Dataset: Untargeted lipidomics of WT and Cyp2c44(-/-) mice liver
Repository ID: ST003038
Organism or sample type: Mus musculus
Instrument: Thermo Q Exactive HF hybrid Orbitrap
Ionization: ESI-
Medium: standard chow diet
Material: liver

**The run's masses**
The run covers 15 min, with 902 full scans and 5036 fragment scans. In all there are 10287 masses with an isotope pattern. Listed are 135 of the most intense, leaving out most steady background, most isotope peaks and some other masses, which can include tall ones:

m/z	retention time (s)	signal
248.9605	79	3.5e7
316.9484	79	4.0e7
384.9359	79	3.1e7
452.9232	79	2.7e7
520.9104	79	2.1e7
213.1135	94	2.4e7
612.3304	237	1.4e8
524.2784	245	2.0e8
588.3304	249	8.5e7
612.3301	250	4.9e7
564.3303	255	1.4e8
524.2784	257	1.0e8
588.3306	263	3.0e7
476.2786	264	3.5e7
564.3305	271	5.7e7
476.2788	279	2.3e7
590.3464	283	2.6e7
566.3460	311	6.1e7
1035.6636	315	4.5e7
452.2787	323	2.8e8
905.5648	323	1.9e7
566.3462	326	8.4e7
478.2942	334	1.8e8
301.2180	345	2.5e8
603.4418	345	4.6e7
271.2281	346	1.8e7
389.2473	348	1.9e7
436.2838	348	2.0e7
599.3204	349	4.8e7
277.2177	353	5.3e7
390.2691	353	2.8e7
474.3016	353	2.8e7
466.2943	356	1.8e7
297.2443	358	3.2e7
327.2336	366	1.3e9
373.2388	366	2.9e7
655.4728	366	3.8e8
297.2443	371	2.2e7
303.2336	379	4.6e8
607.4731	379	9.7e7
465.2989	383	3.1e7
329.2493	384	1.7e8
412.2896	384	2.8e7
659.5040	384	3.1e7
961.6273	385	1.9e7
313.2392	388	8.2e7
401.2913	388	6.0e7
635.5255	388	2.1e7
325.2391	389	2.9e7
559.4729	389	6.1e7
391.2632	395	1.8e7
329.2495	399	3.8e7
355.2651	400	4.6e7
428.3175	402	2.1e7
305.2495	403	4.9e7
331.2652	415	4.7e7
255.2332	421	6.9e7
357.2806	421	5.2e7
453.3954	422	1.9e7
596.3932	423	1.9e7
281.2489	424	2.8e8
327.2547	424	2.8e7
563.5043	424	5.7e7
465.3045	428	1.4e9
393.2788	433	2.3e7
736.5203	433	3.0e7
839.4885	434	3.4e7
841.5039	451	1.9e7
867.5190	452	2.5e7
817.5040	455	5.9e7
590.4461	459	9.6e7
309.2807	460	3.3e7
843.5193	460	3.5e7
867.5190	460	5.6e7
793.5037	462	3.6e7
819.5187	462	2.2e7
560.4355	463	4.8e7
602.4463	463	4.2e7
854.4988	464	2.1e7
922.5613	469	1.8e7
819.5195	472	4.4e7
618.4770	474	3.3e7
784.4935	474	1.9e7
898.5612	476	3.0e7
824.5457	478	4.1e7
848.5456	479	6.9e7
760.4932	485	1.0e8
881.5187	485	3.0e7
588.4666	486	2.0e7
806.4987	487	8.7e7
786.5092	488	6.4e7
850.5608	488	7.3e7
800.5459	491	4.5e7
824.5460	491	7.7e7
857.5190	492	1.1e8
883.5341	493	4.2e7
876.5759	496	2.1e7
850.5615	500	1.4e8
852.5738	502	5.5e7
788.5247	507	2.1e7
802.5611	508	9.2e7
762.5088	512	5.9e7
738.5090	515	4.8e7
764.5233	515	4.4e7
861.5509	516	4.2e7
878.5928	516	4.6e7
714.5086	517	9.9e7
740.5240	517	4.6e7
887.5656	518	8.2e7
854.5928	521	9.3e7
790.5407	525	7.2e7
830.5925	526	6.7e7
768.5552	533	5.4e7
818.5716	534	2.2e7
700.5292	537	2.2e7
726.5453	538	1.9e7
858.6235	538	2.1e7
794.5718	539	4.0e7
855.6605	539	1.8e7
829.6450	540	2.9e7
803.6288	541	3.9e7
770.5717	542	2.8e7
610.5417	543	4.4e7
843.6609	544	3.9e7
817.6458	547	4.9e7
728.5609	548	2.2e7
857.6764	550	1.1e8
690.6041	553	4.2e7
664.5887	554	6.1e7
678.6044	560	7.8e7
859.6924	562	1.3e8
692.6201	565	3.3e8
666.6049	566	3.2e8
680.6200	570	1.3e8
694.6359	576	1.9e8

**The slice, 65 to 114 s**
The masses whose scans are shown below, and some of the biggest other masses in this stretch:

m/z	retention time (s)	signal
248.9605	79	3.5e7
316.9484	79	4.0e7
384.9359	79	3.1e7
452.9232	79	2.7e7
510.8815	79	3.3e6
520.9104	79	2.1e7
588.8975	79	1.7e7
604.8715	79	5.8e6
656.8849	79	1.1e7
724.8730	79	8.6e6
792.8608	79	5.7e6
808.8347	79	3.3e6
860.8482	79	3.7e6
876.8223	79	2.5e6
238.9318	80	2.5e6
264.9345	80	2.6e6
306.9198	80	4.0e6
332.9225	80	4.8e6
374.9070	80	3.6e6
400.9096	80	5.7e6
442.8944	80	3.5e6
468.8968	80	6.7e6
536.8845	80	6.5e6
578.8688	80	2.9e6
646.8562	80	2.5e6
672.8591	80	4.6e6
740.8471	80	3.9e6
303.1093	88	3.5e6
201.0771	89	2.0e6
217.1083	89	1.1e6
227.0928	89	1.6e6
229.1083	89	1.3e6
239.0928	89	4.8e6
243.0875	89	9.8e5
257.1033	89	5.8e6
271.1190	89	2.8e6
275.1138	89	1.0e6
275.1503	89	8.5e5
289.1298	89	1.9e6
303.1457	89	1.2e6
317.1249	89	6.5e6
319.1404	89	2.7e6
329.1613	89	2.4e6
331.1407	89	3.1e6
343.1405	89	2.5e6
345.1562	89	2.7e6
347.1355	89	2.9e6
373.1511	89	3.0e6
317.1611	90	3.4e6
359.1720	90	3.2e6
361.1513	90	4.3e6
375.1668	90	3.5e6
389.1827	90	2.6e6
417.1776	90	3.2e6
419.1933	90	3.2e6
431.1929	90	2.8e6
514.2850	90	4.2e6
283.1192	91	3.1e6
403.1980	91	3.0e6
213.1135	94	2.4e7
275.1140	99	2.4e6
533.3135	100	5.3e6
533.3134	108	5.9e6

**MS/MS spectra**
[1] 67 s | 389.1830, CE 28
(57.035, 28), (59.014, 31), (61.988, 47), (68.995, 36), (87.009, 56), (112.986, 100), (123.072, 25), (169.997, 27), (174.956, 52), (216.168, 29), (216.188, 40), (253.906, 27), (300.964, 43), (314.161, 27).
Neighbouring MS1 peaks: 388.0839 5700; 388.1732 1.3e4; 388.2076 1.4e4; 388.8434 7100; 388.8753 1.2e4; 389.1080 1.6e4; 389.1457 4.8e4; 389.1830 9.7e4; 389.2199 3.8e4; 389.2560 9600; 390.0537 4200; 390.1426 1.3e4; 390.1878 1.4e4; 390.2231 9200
By mass alone: 87.009 C3H3O3-, 59.014 C2H3O2-, 57.035 C3H5O-. No formula scored well. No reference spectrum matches. The spectrum may be mixed.

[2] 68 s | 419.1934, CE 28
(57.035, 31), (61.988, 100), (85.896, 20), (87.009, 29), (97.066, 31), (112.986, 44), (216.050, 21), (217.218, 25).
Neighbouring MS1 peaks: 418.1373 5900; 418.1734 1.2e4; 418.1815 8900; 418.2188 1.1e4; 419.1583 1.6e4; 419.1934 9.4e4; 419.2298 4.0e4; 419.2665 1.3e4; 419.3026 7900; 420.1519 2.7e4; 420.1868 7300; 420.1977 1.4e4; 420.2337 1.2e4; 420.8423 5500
Ion formula probably C19H31O10-. The call may need more than this one scan. Much of the strong signal is not assigned to this ion.

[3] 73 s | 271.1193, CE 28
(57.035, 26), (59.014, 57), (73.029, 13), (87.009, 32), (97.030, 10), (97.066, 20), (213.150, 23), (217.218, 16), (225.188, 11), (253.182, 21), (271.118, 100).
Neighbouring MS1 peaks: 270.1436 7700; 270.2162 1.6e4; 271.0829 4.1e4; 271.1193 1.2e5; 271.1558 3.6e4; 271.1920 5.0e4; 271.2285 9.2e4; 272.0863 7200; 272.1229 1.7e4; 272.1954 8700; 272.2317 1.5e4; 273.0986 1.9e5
The ion is C13H19O6-. (p = 0.98).
Fragment ions: 271.118 = C13H19O6- (precursor); 97.066 = C6H9O- (loss of C7H10O5); 97.030 = C5H5O2- (loss of C8H14O4); 87.009 = C3H3O3- (loss of C10H16O3); 73.029 = C3H5O2- (loss of C10H14O4); 59.014 = C2H3O2-; 57.035 = C3H5O-

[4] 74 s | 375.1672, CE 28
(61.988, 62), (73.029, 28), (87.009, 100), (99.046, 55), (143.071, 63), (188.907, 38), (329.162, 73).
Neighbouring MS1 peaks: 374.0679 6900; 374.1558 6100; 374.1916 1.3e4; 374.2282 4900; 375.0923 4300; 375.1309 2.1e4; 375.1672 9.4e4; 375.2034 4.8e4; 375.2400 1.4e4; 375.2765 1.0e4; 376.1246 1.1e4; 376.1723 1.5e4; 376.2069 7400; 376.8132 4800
Ion formula probably C17H27O9-. A better scan would help confirm this. (p = 0.69) The spectrum may be mixed.
Fragment ions: 329.162 = C16H25O7- (loss of CH2O2); 143.071 = C7H11O3-; 99.046 = C5H7O2-; 87.009 = C3H3O3-; 73.029 = C3H5O2-

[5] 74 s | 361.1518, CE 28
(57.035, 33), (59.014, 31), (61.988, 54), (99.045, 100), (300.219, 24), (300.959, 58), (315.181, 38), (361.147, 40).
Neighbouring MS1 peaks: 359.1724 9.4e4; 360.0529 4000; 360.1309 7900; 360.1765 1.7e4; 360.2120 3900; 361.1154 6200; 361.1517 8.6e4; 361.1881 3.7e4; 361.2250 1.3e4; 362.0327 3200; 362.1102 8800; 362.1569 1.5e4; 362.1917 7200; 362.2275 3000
By mass alone: 99.045 C5H7O2-, 59.014 C2H3O2-, 57.035 C3H5O-. No formula scored well. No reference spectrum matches.

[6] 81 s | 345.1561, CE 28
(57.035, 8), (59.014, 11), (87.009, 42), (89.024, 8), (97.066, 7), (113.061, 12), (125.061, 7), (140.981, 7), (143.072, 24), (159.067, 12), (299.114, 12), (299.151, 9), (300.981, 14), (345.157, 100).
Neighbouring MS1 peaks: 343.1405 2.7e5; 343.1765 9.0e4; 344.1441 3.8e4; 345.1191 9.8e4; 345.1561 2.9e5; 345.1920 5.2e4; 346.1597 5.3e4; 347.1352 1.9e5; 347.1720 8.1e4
The ion is C16H25O8-. (p = 0.94).
Fragment ions: 345.157 = C16H25O8- (precursor); 299.151 = C15H23O6- (loss of CH2O2); 299.114 = C14H19O7- (loss of C2H6O); 159.067 = C7H11O4- (loss of C9H14O4); 143.072 = C7H11O3-; 125.061 = C7H9O2-; 113.061 = C6H9O2-; 97.066 = C6H9O-; 89.024 = C3H5O3-; 87.009 = C3H3O3-; 59.014 = C2H3O2-; 57.035 = C3H5O-

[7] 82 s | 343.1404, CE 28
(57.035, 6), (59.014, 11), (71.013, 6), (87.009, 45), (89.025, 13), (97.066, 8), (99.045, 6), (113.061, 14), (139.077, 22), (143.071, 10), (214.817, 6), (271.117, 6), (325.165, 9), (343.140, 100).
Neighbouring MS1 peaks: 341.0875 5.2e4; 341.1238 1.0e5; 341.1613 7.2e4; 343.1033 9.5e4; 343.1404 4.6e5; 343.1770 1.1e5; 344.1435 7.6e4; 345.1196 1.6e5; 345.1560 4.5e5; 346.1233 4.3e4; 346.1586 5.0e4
The ion is C16H23O8-. (p = 0.93).
Fragment ions: 343.140 = C16H23O8- (precursor); 143.071 = C7H11O3-; 139.077 = C8H11O2-; 113.061 = C6H9O2-; 99.045 = C5H7O2-; 97.066 = C6H9O-; 89.025 = C3H5O3-; 87.009 = C3H3O3-; 71.013 = C3H3O2-; 59.014 = C2H3O2-; 57.035 = C3H5O-

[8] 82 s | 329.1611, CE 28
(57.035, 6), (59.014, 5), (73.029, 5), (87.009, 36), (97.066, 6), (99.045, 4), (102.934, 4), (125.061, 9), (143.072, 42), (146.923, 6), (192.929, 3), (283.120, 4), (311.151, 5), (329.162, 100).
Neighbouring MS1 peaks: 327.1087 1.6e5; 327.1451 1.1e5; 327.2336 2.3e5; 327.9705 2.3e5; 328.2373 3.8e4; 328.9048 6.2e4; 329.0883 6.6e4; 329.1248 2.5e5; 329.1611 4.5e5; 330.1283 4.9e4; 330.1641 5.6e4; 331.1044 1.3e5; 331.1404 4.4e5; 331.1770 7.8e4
Ion formula probably C16H25O7-. (p = 0.85).
Fragment ions: 329.162 = C16H25O7- (precursor); 311.151 = C16H23O6- (loss of H2O); 283.120 = C14H19O6- (loss of C2H6O); 143.072 = C7H11O3- (loss of C9H14O4); 125.061 = C7H9O2-; 99.045 = C5H7O2-; 97.066 = C6H9O-; 87.009 = C3H3O3-; 73.029 = C3H5O2-; 59.014 = C2H3O2-; 57.035 = C3H5O-

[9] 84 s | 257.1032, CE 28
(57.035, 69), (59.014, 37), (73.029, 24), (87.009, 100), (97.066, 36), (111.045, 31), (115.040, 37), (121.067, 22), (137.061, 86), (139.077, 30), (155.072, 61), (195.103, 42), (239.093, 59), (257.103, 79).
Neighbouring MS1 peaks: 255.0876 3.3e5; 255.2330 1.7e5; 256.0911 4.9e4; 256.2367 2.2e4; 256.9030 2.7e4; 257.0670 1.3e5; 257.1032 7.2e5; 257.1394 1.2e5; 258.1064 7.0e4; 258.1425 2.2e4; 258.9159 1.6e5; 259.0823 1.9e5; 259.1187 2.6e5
The ion is C12H17O6-. (p = 1.00).
Fragment ions: 257.103 = C12H17O6- (precursor); 239.093 = C12H15O5- (loss of H2O); 195.103 = C11H15O3- (loss of CH2O3); 155.072 = C8H11O3- (loss of C4H6O3); 139.077 = C8H11O2- (loss of C4H6O4); 137.061 = C8H9O2- (loss of C4H8O4); 121.067 = C8H9O- (loss of C4H8O5); 115.040 = C5H7O3- (loss of C7H10O3); 111.045 = C6H7O2- (loss of C6H10O4); 97.066 = C6H9O- (loss of C6H8O5); 87.009 = C3H3O3- (loss of C9H14O3); 73.029 = C3H5O2- (loss of C9H12O4); 59.014 = C2H3O2- (loss of C10H14O4); 57.035 = C3H5O-

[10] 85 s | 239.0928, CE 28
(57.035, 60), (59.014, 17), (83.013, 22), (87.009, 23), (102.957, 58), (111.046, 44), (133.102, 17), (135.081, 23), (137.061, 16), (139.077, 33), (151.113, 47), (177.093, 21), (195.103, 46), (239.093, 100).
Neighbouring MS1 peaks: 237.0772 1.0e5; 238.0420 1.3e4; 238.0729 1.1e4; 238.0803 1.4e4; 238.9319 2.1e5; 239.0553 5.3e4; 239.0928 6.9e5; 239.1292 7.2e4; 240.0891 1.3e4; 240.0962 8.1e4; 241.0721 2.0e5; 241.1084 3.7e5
Elutes with scan 9, and together they fit one molecule, C12H18O6, as [M-H]- there and [M-H-H2O]- here. So this ion is probably C12H15O5-.
Fragment ions: 239.093 = C12H15O5- (precursor); 195.103 = C11H15O3- (loss of CO2); 177.093 = C11H13O2- (loss of CH2O3); 151.113 = C10H15O- (loss of C2O4); 139.077 = C8H11O2- (loss of C4H4O3); 137.061 = C8H9O2- (loss of C4H6O3); 135.081 = C9H11O- (loss of C3H4O4); 133.102 = C10H13- (loss of C2H2O5); 111.046 = C6H7O2- (loss of C6H8O3); 87.009 = C3H3O3- (loss of C9H12O2); 83.013 = C4H3O2- (loss of C8H12O3); 59.014 = C2H3O2- (loss of C10H12O3); 57.035 = C3H5O- (loss of C9H10O4)
Possible structures for C12H16O5 [M-H]- (probability): CC(=O)C1(C)CC2(CC(C)(C)OC2=O)C(=O)O1 26%; other 74%

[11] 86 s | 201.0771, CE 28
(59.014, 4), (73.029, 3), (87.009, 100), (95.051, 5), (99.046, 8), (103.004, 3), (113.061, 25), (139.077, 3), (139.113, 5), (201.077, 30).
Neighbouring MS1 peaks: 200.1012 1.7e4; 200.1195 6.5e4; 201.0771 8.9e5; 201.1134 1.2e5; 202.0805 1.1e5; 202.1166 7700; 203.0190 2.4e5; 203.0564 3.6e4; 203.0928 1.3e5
Ion formula probably C9H13O5-. (p = 0.85).
Fragment ions: 201.077 = C9H13O5- (precursor); 113.061 = C6H9O2- (loss of C3H4O3); 99.046 = C5H7O2- (loss of C4H6O3); 95.051 = C6H7O- (loss of C3H6O4); 87.009 = C3H3O3- (loss of C6H10O2); 59.014 = C2H3O2- (loss of C7H10O3)

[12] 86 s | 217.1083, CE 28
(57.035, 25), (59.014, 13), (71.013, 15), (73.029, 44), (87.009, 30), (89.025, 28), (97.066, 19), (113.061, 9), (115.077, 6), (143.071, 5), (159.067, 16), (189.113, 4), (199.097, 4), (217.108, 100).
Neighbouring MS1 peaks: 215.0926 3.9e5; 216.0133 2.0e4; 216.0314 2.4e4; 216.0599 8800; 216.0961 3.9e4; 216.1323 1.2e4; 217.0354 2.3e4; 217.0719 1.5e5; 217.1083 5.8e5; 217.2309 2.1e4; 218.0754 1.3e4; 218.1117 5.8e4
The ion is C10H17O5-. (p = 0.99).
Fragment ions: 217.108 = C10H17O5- (precursor); 199.097 = C10H15O4- (loss of H2O); 189.113 = C9H17O4- (loss of CO); 159.067 = C7H11O4- (loss of C3H6O); 143.071 = C7H11O3- (loss of C3H6O2); 115.077 = C6H11O2- (loss of C4H6O3); 113.061 = C6H9O2- (loss of C4H8O3); 97.066 = C6H9O- (loss of C4H8O4); 89.025 = C3H5O3- (loss of C7H12O2); 87.009 = C3H3O3- (loss of C7H14O2); 73.029 = C3H5O2- (loss of C7H12O3); 71.013 = C3H3O2- (loss of C7H14O3); 59.014 = C2H3O2- (loss of C8H14O3); 57.035 = C3H5O- (loss of C7H12O4)

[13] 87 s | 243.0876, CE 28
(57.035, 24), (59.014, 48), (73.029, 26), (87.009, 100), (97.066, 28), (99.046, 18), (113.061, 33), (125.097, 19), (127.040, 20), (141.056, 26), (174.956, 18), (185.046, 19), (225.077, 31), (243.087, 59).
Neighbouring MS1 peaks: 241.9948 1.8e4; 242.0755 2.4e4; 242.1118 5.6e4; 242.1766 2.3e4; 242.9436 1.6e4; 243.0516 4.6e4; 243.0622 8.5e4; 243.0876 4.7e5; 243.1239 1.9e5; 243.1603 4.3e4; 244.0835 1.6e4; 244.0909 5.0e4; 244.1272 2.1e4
Likely formula C11H16O6 ([M-H]-, ion C11H15O6-). (p = 0.93).
Fragment ions: 243.087 = C11H15O6- (precursor); 225.077 = C11H13O5- (loss of H2O); 185.046 = C8H9O5- (loss of C3H6O); 141.056 = C7H9O3- (loss of C4H6O3); 127.040 = C6H7O3- (loss of C5H8O3); 125.097 = C8H13O- (loss of C3H2O5); 113.061 = C6H9O2- (loss of C5H6O4); 99.046 = C5H7O2- (loss of C6H8O4); 97.066 = C6H9O- (loss of C5H6O5); 87.009 = C3H3O3- (loss of C8H12O3); 73.029 = C3H5O2- (loss of C8H10O4); 59.014 = C2H3O2- (loss of C9H12O4); 57.035 = C3H5O- (loss of C8H10O5)

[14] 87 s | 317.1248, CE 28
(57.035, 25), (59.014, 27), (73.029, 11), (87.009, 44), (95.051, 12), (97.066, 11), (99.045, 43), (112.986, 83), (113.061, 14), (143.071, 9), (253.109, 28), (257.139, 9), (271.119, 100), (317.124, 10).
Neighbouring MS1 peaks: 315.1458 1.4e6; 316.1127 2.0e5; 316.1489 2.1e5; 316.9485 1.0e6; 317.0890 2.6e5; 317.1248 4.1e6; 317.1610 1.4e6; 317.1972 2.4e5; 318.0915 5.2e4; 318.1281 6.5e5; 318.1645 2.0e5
The ion is C14H21O8-. (p = 0.94).
Fragment ions: 317.124 = C14H21O8- (precursor); 271.119 = C13H19O6- (loss of CH2O2); 253.109 = C13H17O5- (loss of CH2O2 + H2O); 143.071 = C7H11O3- (loss of C7H10O5); 113.061 = C6H9O2-; 99.045 = C5H7O2-; 97.066 = C6H9O-; 95.051 = C6H7O-; 87.009 = C3H3O3-; 73.029 = C3H5O2-; 59.014 = C2H3O2-; 57.035 = C3H5O-

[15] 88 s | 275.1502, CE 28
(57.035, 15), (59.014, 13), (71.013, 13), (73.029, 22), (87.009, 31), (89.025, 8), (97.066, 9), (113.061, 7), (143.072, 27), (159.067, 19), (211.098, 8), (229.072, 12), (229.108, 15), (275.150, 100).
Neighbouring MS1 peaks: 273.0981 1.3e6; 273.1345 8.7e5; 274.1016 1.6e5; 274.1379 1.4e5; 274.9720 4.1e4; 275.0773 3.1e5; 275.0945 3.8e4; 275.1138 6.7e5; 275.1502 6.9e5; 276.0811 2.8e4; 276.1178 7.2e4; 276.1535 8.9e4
The ion is C13H23O6-. (p = 0.97).
Fragment ions: 275.150 = C13H23O6- (precursor); 229.108 = C11H17O5- (loss of C2H6O); 211.098 = C11H15O4-; 159.067 = C7H11O4- (loss of C6H12O2); 143.072 = C7H11O3- (loss of C6H12O3); 113.061 = C6H9O2- (loss of C7H14O4); 97.066 = C6H9O- (loss of C7H14O5); 89.025 = C3H5O3- (loss of C10H18O3); 87.009 = C3H3O3- (loss of C10H20O3); 73.029 = C3H5O2-; 71.013 = C3H3O2-; 59.014 = C2H3O2-; 57.035 = C3H5O-

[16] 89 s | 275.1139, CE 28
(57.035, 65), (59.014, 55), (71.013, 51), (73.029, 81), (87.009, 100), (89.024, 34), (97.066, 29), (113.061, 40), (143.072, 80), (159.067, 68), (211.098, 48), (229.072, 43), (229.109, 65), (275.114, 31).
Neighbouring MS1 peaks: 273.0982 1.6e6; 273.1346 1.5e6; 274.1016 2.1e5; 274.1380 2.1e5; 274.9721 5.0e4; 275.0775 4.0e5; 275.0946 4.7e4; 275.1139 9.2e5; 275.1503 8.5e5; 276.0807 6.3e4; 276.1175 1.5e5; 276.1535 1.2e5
The ion is C12H19O7-. (p = 0.99).
Fragment ions: 275.114 = C12H19O7- (precursor); 229.109 = C11H17O5- (loss of CH2O2); 229.072 = C10H13O6- (loss of C2H6O); 211.098 = C11H15O4- (loss of CH2O2 + H2O); 159.067 = C7H11O4- (loss of C5H8O3); 143.072 = C7H11O3- (loss of C5H8O4); 113.061 = C6H9O2- (loss of C6H10O5); 97.066 = C6H9O- (loss of C6H10O6); 89.024 = C3H5O3- (loss of C9H14O4); 87.009 = C3H3O3- (loss of C9H16O4); 73.029 = C3H5O2-; 71.013 = C3H3O2-; 59.014 = C2H3O2-; 57.035 = C3H5O-

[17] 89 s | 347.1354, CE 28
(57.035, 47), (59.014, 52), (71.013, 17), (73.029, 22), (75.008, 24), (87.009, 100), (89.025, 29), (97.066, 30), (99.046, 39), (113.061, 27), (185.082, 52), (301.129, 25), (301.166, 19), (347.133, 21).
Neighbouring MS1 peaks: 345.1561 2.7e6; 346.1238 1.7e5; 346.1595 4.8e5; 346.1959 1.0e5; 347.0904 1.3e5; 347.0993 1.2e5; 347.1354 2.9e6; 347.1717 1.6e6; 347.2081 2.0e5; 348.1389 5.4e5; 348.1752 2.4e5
The ion is C15H23O9-. (p = 0.97).
Fragment ions: 347.133 = C15H23O9- (precursor); 301.129 = C14H21O7- (loss of CH2O2); 185.082 = C9H13O4- (loss of C6H10O5); 113.061 = C6H9O2-; 99.046 = C5H7O2-; 97.066 = C6H9O-; 89.025 = C3H5O3-; 87.009 = C3H3O3-; 75.008 = C2H3O3-; 73.029 = C3H5O2-; 71.013 = C3H3O2-; 59.014 = C2H3O2-; 57.035 = C3H5O-

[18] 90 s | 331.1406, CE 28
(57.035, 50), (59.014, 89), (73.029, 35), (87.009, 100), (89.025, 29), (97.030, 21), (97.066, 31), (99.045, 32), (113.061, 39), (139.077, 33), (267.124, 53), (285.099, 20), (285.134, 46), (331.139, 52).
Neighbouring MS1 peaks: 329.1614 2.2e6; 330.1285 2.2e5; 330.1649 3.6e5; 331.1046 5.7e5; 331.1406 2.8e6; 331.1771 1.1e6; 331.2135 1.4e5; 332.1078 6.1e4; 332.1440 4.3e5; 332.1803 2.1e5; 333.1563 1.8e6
The ion is C15H23O8-. (p = 0.98).
Fragment ions: 331.139 = C15H23O8- (precursor); 285.134 = C14H21O6- (loss of CH2O2); 285.099 = C13H17O7- (loss of C2H6O); 267.124 = C14H19O5- (loss of CH2O2 + H2O); 139.077 = C8H11O2- (loss of C7H12O6); 113.061 = C6H9O2-; 99.045 = C5H7O2-; 97.066 = C6H9O-; 97.030 = C5H5O2-; 89.025 = C3H5O3-; 87.009 = C3H3O3-; 73.029 = C3H5O2-; 59.014 = C2H3O2-; 57.035 = C3H5O-

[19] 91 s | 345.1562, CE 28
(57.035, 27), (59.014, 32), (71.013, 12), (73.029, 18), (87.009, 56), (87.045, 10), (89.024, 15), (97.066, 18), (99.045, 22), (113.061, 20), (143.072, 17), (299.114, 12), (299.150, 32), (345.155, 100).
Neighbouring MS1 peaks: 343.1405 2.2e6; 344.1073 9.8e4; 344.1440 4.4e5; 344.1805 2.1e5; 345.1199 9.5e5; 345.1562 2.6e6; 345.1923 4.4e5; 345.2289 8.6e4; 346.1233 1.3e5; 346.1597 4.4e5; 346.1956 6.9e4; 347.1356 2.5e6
The ion is C16H25O8-. (p = 0.97).
Fragment ions: 345.155 = C16H25O8- (precursor); 299.150 = C15H23O6- (loss of CH2O2); 299.114 = C14H19O7- (loss of C2H6O); 143.072 = C7H11O3-; 113.061 = C6H9O2-; 99.045 = C5H7O2-; 97.066 = C6H9O-; 89.024 = C3H5O3-; 87.045 = C4H7O2-; 87.009 = C3H3O3-; 73.029 = C3H5O2-; 71.013 = C3H3O2-; 59.014 = C2H3O2-; 57.035 = C3H5O-

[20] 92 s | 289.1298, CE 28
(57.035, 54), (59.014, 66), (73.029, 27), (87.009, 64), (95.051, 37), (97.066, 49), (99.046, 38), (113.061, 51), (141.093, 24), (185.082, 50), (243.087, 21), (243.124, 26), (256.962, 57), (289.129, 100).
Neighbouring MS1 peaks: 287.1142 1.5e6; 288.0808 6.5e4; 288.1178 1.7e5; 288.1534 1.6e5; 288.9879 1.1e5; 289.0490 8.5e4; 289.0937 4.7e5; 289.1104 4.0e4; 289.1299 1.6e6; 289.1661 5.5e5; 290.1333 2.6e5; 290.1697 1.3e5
The ion is C13H21O7-. (p = 0.98).
Fragment ions: 289.129 = C13H21O7- (precursor); 243.124 = C12H19O5- (loss of CH2O2); 243.087 = C11H15O6- (loss of C2H6O); 185.082 = C9H13O4- (loss of C4H8O3); 141.093 = C8H13O2- (loss of C5H8O5); 113.061 = C6H9O2- (loss of C7H12O5); 99.046 = C5H7O2- (loss of C8H14O5); 97.066 = C6H9O- (loss of C7H12O6); 95.051 = C6H7O- (loss of C7H14O6); 87.009 = C3H3O3-; 73.029 = C3H5O2-; 59.014 = C2H3O2-; 57.035 = C3H5O-

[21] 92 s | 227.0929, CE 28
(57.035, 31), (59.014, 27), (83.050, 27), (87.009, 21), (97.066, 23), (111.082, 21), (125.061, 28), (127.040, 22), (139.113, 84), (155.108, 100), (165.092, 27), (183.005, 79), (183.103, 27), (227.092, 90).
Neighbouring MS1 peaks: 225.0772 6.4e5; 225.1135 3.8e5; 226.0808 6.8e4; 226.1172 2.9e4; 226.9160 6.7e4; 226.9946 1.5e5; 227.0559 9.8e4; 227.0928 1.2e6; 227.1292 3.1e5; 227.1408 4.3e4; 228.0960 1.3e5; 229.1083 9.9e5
The ion is C11H15O5-. (p = 1.00).
Fragment ions: 227.092 = C11H15O5- (precursor); 183.103 = C10H15O3- (loss of CO2); 165.092 = C10H13O2- (loss of CH2O3); 155.108 = C9H15O2- (loss of C2O3); 139.113 = C9H15O- (loss of C2O4); 127.040 = C6H7O3- (loss of C5H8O2); 125.061 = C7H9O2- (loss of C4H6O3); 111.082 = C7H11O- (loss of C4H4O4); 97.066 = C6H9O- (loss of C5H6O4); 87.009 = C3H3O3- (loss of C8H12O2); 83.050 = C5H7O- (loss of C6H8O4); 59.014 = C2H3O2- (loss of C9H12O3); 57.035 = C3H5O- (loss of C8H10O4)

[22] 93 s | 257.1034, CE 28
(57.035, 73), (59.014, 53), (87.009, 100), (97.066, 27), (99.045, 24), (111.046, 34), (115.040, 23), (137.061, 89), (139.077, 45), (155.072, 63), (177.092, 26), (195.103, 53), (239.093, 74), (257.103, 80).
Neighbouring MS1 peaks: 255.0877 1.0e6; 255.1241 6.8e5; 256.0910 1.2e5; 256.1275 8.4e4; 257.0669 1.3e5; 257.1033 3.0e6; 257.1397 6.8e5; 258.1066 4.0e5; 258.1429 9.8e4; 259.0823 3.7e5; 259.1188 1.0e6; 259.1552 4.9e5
Appears at about the same time as scan 14, and the two masses fit one molecule, C12H18O6, as [M+CH3COO]- there and [M-H]- here. The ion is then C12H17O6-.
Fragment ions: 257.103 = C12H17O6- (precursor); 239.093 = C12H15O5- (loss of H2O); 195.103 = C11H15O3- (loss of CH2O3); 177.092 = C11H13O2- (loss of CH4O4); 155.072 = C8H11O3- (loss of C4H6O3); 139.077 = C8H11O2- (loss of C4H6O4); 137.061 = C8H9O2- (loss of C4H8O4); 115.040 = C5H7O3- (loss of C7H10O3); 111.046 = C6H7O2- (loss of C6H10O4); 99.045 = C5H7O2- (loss of C7H10O4); 97.066 = C6H9O- (loss of C6H8O5); 87.009 = C3H3O3- (loss of C9H14O3); 59.014 = C2H3O2- (loss of C10H14O4); 57.035 = C3H5O-

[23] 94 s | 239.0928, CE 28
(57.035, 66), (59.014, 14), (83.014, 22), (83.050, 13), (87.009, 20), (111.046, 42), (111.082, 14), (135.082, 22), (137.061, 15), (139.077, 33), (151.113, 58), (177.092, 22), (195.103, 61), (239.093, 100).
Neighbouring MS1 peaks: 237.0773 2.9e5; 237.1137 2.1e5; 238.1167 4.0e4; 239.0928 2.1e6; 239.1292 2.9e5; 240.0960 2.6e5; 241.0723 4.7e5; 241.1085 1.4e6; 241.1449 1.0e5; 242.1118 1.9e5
Appears at about the same time as scan 9, and together they fit one molecule, C12H18O6, as [M-H]- there and [M-H-H2O]- here. So this ion is probably C12H15O5-.
Fragment ions: 239.093 = C12H15O5- (precursor); 195.103 = C11H15O3- (loss of CO2); 177.092 = C11H13O2- (loss of CH2O3); 151.113 = C10H15O- (loss of C2O4); 139.077 = C8H11O2- (loss of C4H4O3); 137.061 = C8H9O2- (loss of C4H6O3); 135.082 = C9H11O- (loss of C3H4O4); 111.082 = C7H11O- (loss of C5H4O4); 111.046 = C6H7O2- (loss of C6H8O3); 87.009 = C3H3O3- (loss of C9H12O2); 83.050 = C5H7O- (loss of C7H8O4); 83.014 = C4H3O2- (loss of C8H12O3); 59.014 = C2H3O2- (loss of C10H12O3); 57.035 = C3H5O- (loss of C9H10O4)

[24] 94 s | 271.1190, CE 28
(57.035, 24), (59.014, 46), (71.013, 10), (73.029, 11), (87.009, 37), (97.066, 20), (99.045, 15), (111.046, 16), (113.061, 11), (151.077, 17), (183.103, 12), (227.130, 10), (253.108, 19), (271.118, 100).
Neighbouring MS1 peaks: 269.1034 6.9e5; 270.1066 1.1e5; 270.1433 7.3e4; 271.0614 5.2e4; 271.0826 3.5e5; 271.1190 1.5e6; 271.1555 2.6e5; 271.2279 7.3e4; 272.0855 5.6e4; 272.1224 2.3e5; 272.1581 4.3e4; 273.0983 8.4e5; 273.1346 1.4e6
Comes out with scan 18, and the two masses fit one molecule, C13H20O6, as [M+CH3COO]- there and [M-H]- here. So this ion is probably C13H19O6-.
Fragment ions: 271.118 = C13H19O6- (precursor); 253.108 = C13H17O5- (loss of H2O); 227.130 = C12H19O4- (loss of CO2); 183.103 = C10H15O3- (loss of C3H4O3); 151.077 = C9H11O2- (loss of C4H8O4); 113.061 = C6H9O2- (loss of C7H10O4); 111.046 = C6H7O2- (loss of C7H12O4); 99.045 = C5H7O2- (loss of C8H12O4); 97.066 = C6H9O- (loss of C7H10O5); 87.009 = C3H3O3- (loss of C10H16O3); 73.029 = C3H5O2- (loss of C10H14O4); 71.013 = C3H3O2-; 59.014 = C2H3O2-; 57.035 = C3H5O-

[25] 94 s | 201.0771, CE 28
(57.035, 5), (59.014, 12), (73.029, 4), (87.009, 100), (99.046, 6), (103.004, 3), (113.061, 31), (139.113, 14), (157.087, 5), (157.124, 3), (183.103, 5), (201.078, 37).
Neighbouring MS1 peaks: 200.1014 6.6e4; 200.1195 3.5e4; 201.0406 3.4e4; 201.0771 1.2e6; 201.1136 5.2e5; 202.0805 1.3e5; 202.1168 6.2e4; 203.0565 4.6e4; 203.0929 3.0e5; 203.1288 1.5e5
Ion formula probably C9H13O5-. (p = 0.85).
Fragment ions: 201.078 = C9H13O5- (precursor); 157.087 = C8H13O3- (loss of CO2); 113.061 = C6H9O2- (loss of C3H4O3); 99.046 = C5H7O2- (loss of C4H6O3); 87.009 = C3H3O3- (loss of C6H10O2); 73.029 = C3H5O2- (loss of C6H8O3); 59.014 = C2H3O2- (loss of C7H10O3); 57.035 = C3H5O- (loss of C6H8O4)

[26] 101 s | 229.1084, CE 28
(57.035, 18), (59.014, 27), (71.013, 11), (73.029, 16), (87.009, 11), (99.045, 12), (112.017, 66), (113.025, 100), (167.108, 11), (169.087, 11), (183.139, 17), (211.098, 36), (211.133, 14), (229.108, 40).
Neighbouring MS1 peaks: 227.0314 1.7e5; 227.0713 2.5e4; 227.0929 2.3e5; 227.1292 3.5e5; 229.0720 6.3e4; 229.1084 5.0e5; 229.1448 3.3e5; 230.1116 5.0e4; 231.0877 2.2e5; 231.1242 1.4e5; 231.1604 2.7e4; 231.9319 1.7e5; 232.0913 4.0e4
Appears at about the same time as scan 20, and the two masses fit one molecule, C11H18O5, as [M+CH3COO]- there and [M-H]- here. The ion is then C11H17O5-.
Fragment ions: 229.108 = C11H17O5- (precursor); 211.098 = C11H15O4- (loss of H2O); 169.087 = C9H13O3- (loss of C2H4O2); 167.108 = C10H15O2- (loss of CH2O3); 113.025 = C5H5O3- (loss of C6H12O2); 112.017 = C5H4O3-•; 99.045 = C5H7O2- (loss of C6H10O3); 87.009 = C3H3O3- (loss of C8H14O2); 73.029 = C3H5O2- (loss of C8H12O3); 71.013 = C3H3O2- (loss of C8H14O3); 59.014 = C2H3O2- (loss of C9H14O3); 57.035 = C3H5O- (loss of C8H12O4)

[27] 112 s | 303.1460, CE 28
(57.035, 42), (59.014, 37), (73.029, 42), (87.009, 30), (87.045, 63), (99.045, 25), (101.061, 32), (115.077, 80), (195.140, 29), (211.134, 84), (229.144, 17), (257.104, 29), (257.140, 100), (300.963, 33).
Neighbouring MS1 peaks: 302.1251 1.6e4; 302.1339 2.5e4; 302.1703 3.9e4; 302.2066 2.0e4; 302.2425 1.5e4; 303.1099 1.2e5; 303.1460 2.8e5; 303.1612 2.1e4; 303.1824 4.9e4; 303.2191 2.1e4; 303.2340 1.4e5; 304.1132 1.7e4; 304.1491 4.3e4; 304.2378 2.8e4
The ion is C14H23O7-. (p = 0.95).
Fragment ions: 257.140 = C13H21O5- (loss of CH2O2); 257.104 = C12H17O6- (loss of C2H6O); 229.144 = C12H21O4- (loss of C2H2O3); 211.134 = C12H19O3- (loss of C2H4O4); 195.140 = C12H19O2- (loss of C2H4O5); 115.077 = C6H11O2- (loss of C8H12O5); 101.061 = C5H9O2-; 99.045 = C5H7O2-; 87.045 = C4H7O2-; 87.009 = C3H3O3-; 73.029 = C3H5O2-; 59.014 = C2H3O2-; 57.035 = C3H5O-

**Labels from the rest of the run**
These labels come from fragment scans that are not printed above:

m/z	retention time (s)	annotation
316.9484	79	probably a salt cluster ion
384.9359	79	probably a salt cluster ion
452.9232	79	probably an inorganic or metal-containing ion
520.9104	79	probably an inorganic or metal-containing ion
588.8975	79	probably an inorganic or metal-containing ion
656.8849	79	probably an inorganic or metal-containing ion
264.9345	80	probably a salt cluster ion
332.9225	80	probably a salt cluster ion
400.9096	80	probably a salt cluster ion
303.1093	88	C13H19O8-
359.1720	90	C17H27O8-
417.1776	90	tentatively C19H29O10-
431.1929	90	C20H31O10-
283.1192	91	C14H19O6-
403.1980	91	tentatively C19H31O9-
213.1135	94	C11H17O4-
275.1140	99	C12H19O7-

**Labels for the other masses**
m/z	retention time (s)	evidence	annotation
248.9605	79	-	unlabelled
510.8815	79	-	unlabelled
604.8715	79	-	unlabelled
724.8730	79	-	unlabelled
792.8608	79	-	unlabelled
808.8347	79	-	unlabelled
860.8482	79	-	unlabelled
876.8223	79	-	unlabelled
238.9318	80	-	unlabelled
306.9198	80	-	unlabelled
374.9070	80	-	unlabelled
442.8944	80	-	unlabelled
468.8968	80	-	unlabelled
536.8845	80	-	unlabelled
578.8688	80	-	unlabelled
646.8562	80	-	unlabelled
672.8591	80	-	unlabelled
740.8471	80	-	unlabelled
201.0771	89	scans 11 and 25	tentatively C9H13O5-
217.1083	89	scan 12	C10H17O5-
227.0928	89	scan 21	C11H15O5-
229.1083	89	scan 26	C11H17O5-
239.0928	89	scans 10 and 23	probably C12H16O5 [M-H]-
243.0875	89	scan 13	probably C11H16O6 [M-H]-
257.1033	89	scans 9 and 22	C12H17O6-
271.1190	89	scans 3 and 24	C13H19O6-
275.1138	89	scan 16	C12H19O7-
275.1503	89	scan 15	C13H23O6-
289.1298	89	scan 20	C13H21O7-
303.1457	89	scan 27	C14H23O7-
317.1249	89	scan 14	C14H21O8-
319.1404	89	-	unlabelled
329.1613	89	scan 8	tentatively C16H25O7-
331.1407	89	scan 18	C15H23O8-
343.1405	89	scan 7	C16H23O8-
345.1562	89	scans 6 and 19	C16H25O8-
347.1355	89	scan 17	C15H23O9-
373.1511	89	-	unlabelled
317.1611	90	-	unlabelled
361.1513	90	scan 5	unlabelled
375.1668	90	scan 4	tentatively C17H27O9- (the spectrum may be mixed)
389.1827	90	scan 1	unlabelled
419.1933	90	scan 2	tentatively C19H31O10- (the spectrum may be mixed)
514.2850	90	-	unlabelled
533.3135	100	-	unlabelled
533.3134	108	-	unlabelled